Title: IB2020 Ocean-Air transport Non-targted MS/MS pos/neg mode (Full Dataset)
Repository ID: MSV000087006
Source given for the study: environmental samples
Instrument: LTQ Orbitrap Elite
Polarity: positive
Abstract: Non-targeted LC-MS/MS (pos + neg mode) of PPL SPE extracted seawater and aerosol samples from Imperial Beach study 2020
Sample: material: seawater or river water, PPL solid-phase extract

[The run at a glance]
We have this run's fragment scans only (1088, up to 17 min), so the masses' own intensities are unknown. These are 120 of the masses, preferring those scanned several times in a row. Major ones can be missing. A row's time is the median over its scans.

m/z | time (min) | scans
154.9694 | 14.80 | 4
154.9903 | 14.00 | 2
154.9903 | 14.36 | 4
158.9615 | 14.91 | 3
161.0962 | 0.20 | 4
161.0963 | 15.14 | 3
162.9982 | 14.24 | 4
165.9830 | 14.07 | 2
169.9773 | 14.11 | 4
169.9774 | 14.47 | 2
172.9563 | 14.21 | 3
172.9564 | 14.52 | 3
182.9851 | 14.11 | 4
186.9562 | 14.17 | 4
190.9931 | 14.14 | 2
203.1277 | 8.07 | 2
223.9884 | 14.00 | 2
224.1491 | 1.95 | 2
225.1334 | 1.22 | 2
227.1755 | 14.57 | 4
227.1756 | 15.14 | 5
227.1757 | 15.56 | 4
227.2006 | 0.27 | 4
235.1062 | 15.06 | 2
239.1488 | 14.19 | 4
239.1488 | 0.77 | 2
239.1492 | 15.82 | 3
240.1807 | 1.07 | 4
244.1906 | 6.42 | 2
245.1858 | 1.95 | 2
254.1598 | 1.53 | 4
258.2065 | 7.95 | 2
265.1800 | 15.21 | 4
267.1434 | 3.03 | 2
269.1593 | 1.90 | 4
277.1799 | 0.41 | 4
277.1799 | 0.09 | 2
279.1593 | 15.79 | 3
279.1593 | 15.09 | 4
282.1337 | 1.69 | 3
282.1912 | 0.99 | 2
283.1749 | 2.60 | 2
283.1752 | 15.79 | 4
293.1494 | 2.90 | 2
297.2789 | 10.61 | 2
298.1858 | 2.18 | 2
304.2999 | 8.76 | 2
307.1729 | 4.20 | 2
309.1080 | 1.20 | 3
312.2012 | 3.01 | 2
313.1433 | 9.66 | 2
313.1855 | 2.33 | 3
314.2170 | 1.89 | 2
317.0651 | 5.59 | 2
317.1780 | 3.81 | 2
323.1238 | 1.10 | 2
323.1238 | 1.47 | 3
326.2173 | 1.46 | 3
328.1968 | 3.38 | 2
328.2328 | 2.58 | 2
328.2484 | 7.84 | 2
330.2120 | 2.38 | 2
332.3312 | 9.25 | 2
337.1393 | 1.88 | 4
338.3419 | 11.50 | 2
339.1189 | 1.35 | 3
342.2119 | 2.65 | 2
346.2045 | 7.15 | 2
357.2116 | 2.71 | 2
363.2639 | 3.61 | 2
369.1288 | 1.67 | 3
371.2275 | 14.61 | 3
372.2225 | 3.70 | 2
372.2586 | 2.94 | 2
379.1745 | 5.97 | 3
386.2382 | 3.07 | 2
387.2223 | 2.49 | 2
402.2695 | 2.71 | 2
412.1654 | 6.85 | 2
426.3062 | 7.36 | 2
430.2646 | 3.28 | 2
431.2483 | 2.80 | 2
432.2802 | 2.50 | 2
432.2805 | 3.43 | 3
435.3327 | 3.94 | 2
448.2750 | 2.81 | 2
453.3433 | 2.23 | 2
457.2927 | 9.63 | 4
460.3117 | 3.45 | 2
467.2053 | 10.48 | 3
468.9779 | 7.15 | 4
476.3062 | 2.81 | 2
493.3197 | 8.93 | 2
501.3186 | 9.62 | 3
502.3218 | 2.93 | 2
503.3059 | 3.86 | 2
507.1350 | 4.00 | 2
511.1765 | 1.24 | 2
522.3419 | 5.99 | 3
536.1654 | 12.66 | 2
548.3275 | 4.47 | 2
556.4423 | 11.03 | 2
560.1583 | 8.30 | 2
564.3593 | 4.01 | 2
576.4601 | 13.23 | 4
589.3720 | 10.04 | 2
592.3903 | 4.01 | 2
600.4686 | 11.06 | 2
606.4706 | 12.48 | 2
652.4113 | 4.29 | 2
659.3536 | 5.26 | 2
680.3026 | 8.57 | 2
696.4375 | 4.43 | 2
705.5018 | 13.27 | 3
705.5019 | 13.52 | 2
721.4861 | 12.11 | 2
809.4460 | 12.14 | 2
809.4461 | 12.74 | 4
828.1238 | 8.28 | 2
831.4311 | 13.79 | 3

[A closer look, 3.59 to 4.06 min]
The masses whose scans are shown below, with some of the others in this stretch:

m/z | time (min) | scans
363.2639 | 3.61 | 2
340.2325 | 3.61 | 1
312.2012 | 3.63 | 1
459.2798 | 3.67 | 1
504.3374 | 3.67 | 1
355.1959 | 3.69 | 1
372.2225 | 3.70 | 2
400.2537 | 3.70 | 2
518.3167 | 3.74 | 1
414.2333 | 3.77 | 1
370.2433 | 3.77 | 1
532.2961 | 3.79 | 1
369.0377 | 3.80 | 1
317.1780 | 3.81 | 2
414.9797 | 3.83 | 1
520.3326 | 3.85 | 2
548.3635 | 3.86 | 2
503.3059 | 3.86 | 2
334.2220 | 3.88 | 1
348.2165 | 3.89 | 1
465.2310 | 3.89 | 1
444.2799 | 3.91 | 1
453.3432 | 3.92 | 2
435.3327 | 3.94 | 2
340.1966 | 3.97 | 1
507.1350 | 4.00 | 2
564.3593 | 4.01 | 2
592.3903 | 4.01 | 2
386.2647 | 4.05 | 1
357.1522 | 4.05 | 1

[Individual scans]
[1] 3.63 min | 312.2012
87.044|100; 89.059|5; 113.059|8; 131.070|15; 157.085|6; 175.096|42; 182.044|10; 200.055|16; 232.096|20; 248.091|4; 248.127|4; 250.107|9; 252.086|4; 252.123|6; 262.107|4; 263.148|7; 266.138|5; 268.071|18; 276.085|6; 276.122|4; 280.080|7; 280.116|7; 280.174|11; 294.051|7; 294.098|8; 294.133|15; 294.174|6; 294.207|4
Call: Assigned ions: 280.174 C12H26NO6+, 131.070 C6H11O3+, 87.044 C4H7O2+. Ion C13H30NO7+, likely [M+NH4]+ of C13H26O7; structure open.

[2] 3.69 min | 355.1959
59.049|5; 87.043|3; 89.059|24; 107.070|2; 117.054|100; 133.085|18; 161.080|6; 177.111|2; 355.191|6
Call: Assigned product ions: 161.080 C7H13O4+, 133.085 C6H13O3+, 117.054 C5H9O3+, 89.059 C4H9O2+, 59.049 C3H7O+. [M+H]+ of C15H30O9; best candidate, uncertain: COC(=O)COCCOCCOCCOCCOCCOCCO. Class: Carboxylic acids and derivatives.
Structure candidates for C15H30O9 [M+H]+, most likely first:
COC(=O)COCCOCCOCCOCCOCCOCCO (0.62)
not listed (0.38)

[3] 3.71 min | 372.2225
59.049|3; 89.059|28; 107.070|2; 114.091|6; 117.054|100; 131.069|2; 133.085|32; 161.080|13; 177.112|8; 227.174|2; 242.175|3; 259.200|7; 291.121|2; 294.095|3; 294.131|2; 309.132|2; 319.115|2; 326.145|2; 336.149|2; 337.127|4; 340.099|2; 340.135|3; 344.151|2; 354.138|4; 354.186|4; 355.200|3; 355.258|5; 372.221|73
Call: Appears at about the same time as scan 2, and together they fit one molecule, C15H30O9, as [M+H]+ there and [M+NH4]+ here. Fragment formulas: 177.112 C8H17O4+, 161.080 C7H13O4+, 133.085 C6H13O3+, 117.054 C5H9O3+, 89.059 C4H9O2+. [M+NH4]+ of C15H30O9, probably COC(=O)COCCOCCOCCOCCOCCOCCO. Class: Carboxylic acids and derivatives.
Structure candidates for C15H30O9 [M+NH4]+, most likely first:
COC(=O)COCCOCCOCCOCCOCCOCCO (0.71)
O=C(O)CCOCCOCCOCCOCCOCCOCCO (0.05)
not listed (0.24)

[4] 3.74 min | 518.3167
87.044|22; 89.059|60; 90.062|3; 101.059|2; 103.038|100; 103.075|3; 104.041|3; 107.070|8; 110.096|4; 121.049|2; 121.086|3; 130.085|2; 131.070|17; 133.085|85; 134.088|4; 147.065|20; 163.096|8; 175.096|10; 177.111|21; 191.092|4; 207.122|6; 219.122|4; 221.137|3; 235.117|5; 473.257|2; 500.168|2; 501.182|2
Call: Assigned product ions: 133.085 C6H13O3+, 103.038 C4H7O3+. Ion C22H48NO12+, likely [M+NH4]+ of C22H44O12; structure open. Class: Carboxylic acids and derivatives.
Structure candidates for C22H44O12 [M+NH4]+, most likely first:
CCOC(=O)COCCOCCOCCOCCOCCOCCOCCOCCOCCO (in silico) (0.20)
COC(=O)CCOCCOCCOCCOCCOCCOCCOCCOCCOCCO (0.03)
not listed (0.77)

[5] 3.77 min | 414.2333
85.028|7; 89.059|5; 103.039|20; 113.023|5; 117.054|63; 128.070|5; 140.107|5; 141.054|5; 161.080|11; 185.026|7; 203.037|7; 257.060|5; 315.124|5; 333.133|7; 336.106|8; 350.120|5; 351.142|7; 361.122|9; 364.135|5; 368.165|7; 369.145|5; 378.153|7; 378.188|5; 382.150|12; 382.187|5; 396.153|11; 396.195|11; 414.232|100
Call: Ion C17H36NO10+, likely [M+NH4]+ of C17H32O10; structure open. Class: Carboxylic acids and derivatives. This scan alone may not settle the call.
Structure candidates for C17H32O10 [M+NH4]+, most likely first:
COC(=O)CCOCCOCCOCCOCCOCCOCC(=O)OC (0.16)
COC(=O)CCOCCOCCOCCOCCOCCOCCC(=O)O (0.07)
CCOC(=O)COCCOCCOCCOCCOCCOCC(=O)OC (in silico) (0.07)
not listed (0.70)

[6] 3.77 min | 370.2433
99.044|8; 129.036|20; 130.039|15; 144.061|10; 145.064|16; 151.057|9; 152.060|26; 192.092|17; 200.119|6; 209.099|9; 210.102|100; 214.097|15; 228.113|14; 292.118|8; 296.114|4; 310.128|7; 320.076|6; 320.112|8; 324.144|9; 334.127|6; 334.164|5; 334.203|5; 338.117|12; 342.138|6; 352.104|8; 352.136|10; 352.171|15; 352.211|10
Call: Ion formula probably C16H36NO8+. This ion alone may not settle the call.

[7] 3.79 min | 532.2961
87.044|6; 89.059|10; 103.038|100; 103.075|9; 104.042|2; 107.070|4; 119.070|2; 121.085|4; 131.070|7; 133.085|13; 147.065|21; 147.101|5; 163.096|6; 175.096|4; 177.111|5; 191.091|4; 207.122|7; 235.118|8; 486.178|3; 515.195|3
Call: Peaks explained: 147.065 C6H11O4+, 103.038 C4H7O3+. Ion C22H46NO13+, likely [M+NH4]+ of C22H42O13; structure open. Class: Carboxylic acids and derivatives.
Structure candidates for C22H42O13 [M+NH4]+, most likely first:
COC(=O)CCOCCOCCOCCOCCOCCOCCOCCOCCOCC(=O)O (0.21)
O=CCOCCOCCOCCOCCOCCOCCOCCOCCOCCOCC(=O)O (0.18)
COC(=O)COCCOCCOCCOCCOCCOCCOCCOCCOCC(=O)OC (0.06)
CC(=O)OCCOCCOCCOCCOCCOCCOCCOCCOCCOCC(=O)O (0.06)
not listed (0.49)

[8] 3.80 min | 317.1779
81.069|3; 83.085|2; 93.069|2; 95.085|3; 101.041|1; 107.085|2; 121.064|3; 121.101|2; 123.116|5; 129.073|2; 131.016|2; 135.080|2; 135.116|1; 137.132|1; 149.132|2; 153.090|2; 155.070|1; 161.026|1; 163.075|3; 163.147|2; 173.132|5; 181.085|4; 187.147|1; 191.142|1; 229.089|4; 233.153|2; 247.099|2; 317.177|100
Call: Ion formula probably C16H29O4S+. This ion alone may not settle the call.

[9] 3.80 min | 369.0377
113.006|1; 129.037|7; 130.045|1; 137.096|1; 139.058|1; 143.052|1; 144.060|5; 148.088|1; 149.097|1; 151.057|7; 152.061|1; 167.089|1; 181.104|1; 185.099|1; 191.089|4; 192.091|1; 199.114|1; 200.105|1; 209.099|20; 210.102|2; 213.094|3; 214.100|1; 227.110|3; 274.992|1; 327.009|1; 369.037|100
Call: Candidate ion formulas, none certain: C16H18O4PS2+, score 0.37.

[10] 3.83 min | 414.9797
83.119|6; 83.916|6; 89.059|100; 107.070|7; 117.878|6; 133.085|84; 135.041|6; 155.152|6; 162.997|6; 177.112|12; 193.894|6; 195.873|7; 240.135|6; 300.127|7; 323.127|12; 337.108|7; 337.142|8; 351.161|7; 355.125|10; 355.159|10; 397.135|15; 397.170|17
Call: Small ions: 133.085 C6H13O3+, 107.070 C4H11O3+, 89.059 C4H9O2+. Commonly read as 133.085 (polyethylene glycol unit), 89.059 (polyethylene glycol unit), though other structures fit.

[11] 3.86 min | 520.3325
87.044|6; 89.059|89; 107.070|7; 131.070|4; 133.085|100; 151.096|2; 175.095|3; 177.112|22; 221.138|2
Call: Assigned product ions: 133.085 C6H13O3+, 89.059 C4H9O2+. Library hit: undecaethylene glycol; C22H46O12; [M+NH4]+; OCCOCCOCCOCCOCCOCCOCCOCCOCCOCCOCCO. Class: Organic oxygen compounds > Organooxygen compounds.

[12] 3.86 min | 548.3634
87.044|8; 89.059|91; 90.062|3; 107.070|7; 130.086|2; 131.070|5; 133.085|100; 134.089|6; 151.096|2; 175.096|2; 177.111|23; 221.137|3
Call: Peaks explained: 177.111 C8H17O4+, 133.085 C6H13O3+, 131.070 C6H11O3+, 107.070 C4H11O3+, 89.059 C4H9O2+, 87.044 C4H7O2+. Ion C24H54NO12+, likely [M+NH4]+ of C24H50O12; structure open. Class: Organooxygen compounds.
Structure candidates for C24H50O12 [M+NH4]+, most likely first:
CCOCCOCCOCCOCCOCCOCCOCCOCCOCCOCCOCCO (in silico) (0.13)
not listed (0.87)

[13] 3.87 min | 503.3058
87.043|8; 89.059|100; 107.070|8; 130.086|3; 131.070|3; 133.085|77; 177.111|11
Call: Comes out with scan 11, and together they fit one molecule, C22H46O12, as [M+NH4]+ there and [M+H]+ here. Peaks explained: 177.111 C8H17O4+, 133.085 C6H13O3+, 89.059 C4H9O2+. Neutral formula C22H46O12 ([M+H]+); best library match undecaethylene glycol, SMILES C(COCCO)OCCOCCOCCOCCOCCOCCOCCOCCOCCO. (Organic oxygen compounds > Organooxygen compounds)

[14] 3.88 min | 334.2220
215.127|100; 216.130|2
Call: Ion C16H32NO6+, likely [M+NH4]+ of C16H28O6; structure open. This scan alone may not settle the call.

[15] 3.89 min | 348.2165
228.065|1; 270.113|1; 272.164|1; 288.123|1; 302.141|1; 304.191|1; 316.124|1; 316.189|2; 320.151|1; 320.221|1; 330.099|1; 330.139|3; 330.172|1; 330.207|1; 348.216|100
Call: Peaks explained: 320.221 C19H30NO3+, 272.164 C17H22NO2+. Ion formula probably C20H30NO4+.

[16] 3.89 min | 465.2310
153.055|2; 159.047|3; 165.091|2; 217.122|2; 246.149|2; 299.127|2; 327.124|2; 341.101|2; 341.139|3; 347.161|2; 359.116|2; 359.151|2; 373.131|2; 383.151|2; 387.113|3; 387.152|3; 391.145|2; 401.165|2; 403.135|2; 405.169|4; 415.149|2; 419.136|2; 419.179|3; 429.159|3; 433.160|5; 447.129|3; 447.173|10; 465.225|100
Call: Small ions: 165.091 C10H13O2+.

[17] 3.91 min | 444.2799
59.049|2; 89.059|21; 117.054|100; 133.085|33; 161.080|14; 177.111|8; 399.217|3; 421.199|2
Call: Assigned product ions: 133.085 C6H13O3+, 117.054 C5H9O3+, 89.059 C4H9O2+. Ion C19H42NO10+, likely [M+NH4]+ of C19H38O10; structure open. Class: Carboxylic acids and derivatives.

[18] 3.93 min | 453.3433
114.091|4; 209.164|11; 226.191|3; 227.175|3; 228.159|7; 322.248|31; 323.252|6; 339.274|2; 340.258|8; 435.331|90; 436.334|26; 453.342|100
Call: Peaks explained: 435.331 C24H43N4O3+, 322.248 C18H32N3O2+, 209.164 C12H21N2O+. [M+H]+ of C24H44N4O4; best candidate, uncertain: O=C1CCCCCNC(=O)CCCCCNC(=O)CCCCCNC(=O)CCCCCN1. Class: Lactams.
Structure candidates for C24H44N4O4 [M+H]+, most likely first:
O=C1CCCCCNC(=O)CCCCCNC(=O)CCCCCNC(=O)CCCCCN1 (0.65)
not listed (0.35)

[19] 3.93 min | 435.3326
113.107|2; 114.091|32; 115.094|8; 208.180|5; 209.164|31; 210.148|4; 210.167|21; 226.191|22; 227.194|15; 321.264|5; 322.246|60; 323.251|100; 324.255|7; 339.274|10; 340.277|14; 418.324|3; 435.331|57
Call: Comes out with scan 18, and the two masses fit one molecule, C24H44N4O4, as [M+H]+ there and [M+H-H2O]+ here. That would make the ion C24H43N4O3+.

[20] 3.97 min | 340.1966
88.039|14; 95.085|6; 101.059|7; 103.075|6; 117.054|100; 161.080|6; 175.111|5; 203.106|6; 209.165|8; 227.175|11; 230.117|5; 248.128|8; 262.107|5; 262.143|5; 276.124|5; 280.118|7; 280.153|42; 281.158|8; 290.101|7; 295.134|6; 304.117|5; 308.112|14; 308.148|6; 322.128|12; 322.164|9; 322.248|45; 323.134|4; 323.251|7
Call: Fragment formulas: 161.080 C7H13O4+, 117.054 C5H9O3+, 103.075 C5H11O2+, 101.059 C5H9O2+. Tentatively CCOC(=O)CCOCCOCCOCCOCC(=O)OC or a related isomer (C14H26O8, [M+NH4]+).

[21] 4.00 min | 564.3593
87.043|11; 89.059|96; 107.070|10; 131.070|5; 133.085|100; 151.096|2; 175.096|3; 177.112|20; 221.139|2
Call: Peaks explained: 177.112 C8H17O4+, 133.085 C6H13O3+, 89.059 C4H9O2+. Level 3: C24H50O13 | [M+NH4]+ | dodecaethylene glycol or isomer | OCCOCCOCCOCCOCCOCCOCCOCCOCCOCCOCCOCCO. Compound class: Organic oxygen compounds / Organooxygen compounds.

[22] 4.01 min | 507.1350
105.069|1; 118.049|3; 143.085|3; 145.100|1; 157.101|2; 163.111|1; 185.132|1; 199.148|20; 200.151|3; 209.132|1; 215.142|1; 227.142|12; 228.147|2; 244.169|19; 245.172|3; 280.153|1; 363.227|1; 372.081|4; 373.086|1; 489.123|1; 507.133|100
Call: Small ions: 157.101 C12H13+, 143.085 C11H11+, 118.049 C4H8NO3+.

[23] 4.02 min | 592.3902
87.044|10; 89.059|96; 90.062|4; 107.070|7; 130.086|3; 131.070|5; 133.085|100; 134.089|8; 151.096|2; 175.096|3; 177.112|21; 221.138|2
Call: Peaks explained: 177.112 C8H17O4+, 133.085 C6H13O3+, 131.070 C6H11O3+, 107.070 C4H11O3+, 89.059 C4H9O2+, 87.044 C4H7O2+. Ion C26H58NO13+, likely [M+NH4]+ of C26H54O13; structure open. Class: Organooxygen compounds.
Structure candidates for C26H54O13 [M+NH4]+, most likely first:
CCOCCOCCOCCOCCOCCOCCOCCOCCOCCOCCOCCOCCO (0.43)
OCCOCCOCCOCCOCCOCCCCOCCOCCOCCOCCOCCOCCO (0.05)
not listed (0.52)

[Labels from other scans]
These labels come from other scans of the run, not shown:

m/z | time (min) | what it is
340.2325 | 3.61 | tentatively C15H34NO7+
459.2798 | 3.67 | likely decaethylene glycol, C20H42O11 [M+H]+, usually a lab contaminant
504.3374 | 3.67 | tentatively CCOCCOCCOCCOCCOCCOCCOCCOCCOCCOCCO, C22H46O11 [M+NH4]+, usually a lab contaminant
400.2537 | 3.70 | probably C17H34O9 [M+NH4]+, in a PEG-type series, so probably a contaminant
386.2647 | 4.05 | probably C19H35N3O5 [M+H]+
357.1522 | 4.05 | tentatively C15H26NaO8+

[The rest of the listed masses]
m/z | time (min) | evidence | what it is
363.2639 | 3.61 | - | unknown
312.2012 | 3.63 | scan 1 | probably C13H26O7 [M+NH4]+, in a PEG-type series, so probably a contaminant
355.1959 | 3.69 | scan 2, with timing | probably [M+H]+ of the molecule that gives 372.2225 (likely COC(=O)COCCOCCOCCOCCOCCOCCO), usually a lab contaminant
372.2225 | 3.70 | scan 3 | likely COC(=O)COCCOCCOCCOCCOCCOCCO, C15H30O9 [M+NH4]+, usually a lab contaminant
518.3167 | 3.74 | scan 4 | probably C22H44O12 [M+NH4]+, in a PEG-type series, so probably a contaminant
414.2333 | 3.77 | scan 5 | probably C17H32O10 [M+NH4]+
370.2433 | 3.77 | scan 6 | tentatively C16H36NO8+
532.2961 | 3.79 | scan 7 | probably C22H42O13 [M+NH4]+
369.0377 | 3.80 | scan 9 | unknown
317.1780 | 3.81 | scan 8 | tentatively C16H29O4S+
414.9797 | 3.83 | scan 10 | unknown
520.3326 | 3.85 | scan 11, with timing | probably [M+NH4]+ of the molecule that gives 503.3059 (putatively undecaethylene glycol), usually a lab contaminant
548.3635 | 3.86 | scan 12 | probably C24H50O12 [M+NH4]+, in a PEG-type series, so probably a contaminant
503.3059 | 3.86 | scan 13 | putatively undecaethylene glycol, C22H46O12 [M+H]+, usually a lab contaminant
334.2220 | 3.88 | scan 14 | probably C16H28O6 [M+NH4]+
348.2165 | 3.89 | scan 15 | tentatively C20H30NO4+
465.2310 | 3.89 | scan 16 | unknown
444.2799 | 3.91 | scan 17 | probably C19H38O10 [M+NH4]+, in a PEG-type series, so probably a contaminant
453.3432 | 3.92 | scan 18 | tentatively O=C1CCCCCNC(=O)CCCCCNC(=O)CCCCCNC(=O)CCCCCN1, C24H44N4O4 [M+H]+, usually a lab contaminant
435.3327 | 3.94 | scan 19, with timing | probably [M+H-H2O]+ of the molecule that gives 453.3432 (tentatively O=C1CCCCCNC(=O)CCCCCNC(=O)CCCCCNC(=O)CCCCCN1), usually a lab contaminant
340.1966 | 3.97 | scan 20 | tentatively CCOC(=O)CCOCCOCCOCCOCC(=O)OC or an isomer, C14H26O8 [M+NH4]+, usually a lab contaminant
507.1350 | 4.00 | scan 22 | unknown
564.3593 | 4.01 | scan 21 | tentatively dodecaethylene glycol or an isomer, C24H50O13 [M+NH4]+, usually a lab contaminant
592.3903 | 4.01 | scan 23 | probably C26H54O13 [M+NH4]+, in a PEG-type series, so probably a contaminant

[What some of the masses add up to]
- At 3.70 min, 2 masses probably come from one molecule, likely COC(=O)COCCOCCOCCOCCOCCOCCO (C15H30O9), usually a lab contaminant: 372.2225 [M+NH4]+ and 355.1959 [M+H]+.
- At 3.86 min, 2 masses probably come from one molecule, putatively undecaethylene glycol (C22H46O12), usually a lab contaminant: 503.3059 [M+H]+ and 520.3326 [M+NH4]+.
- At 3.92 min, 2 masses probably come from one molecule, tentatively O=C1CCCCCNC(=O)CCCCCNC(=O)CCCCCNC(=O)CCCCCN1 (C24H44N4O4), usually a lab contaminant: 453.3432 [M+H]+ and 435.3327 [M+H-H2O]+.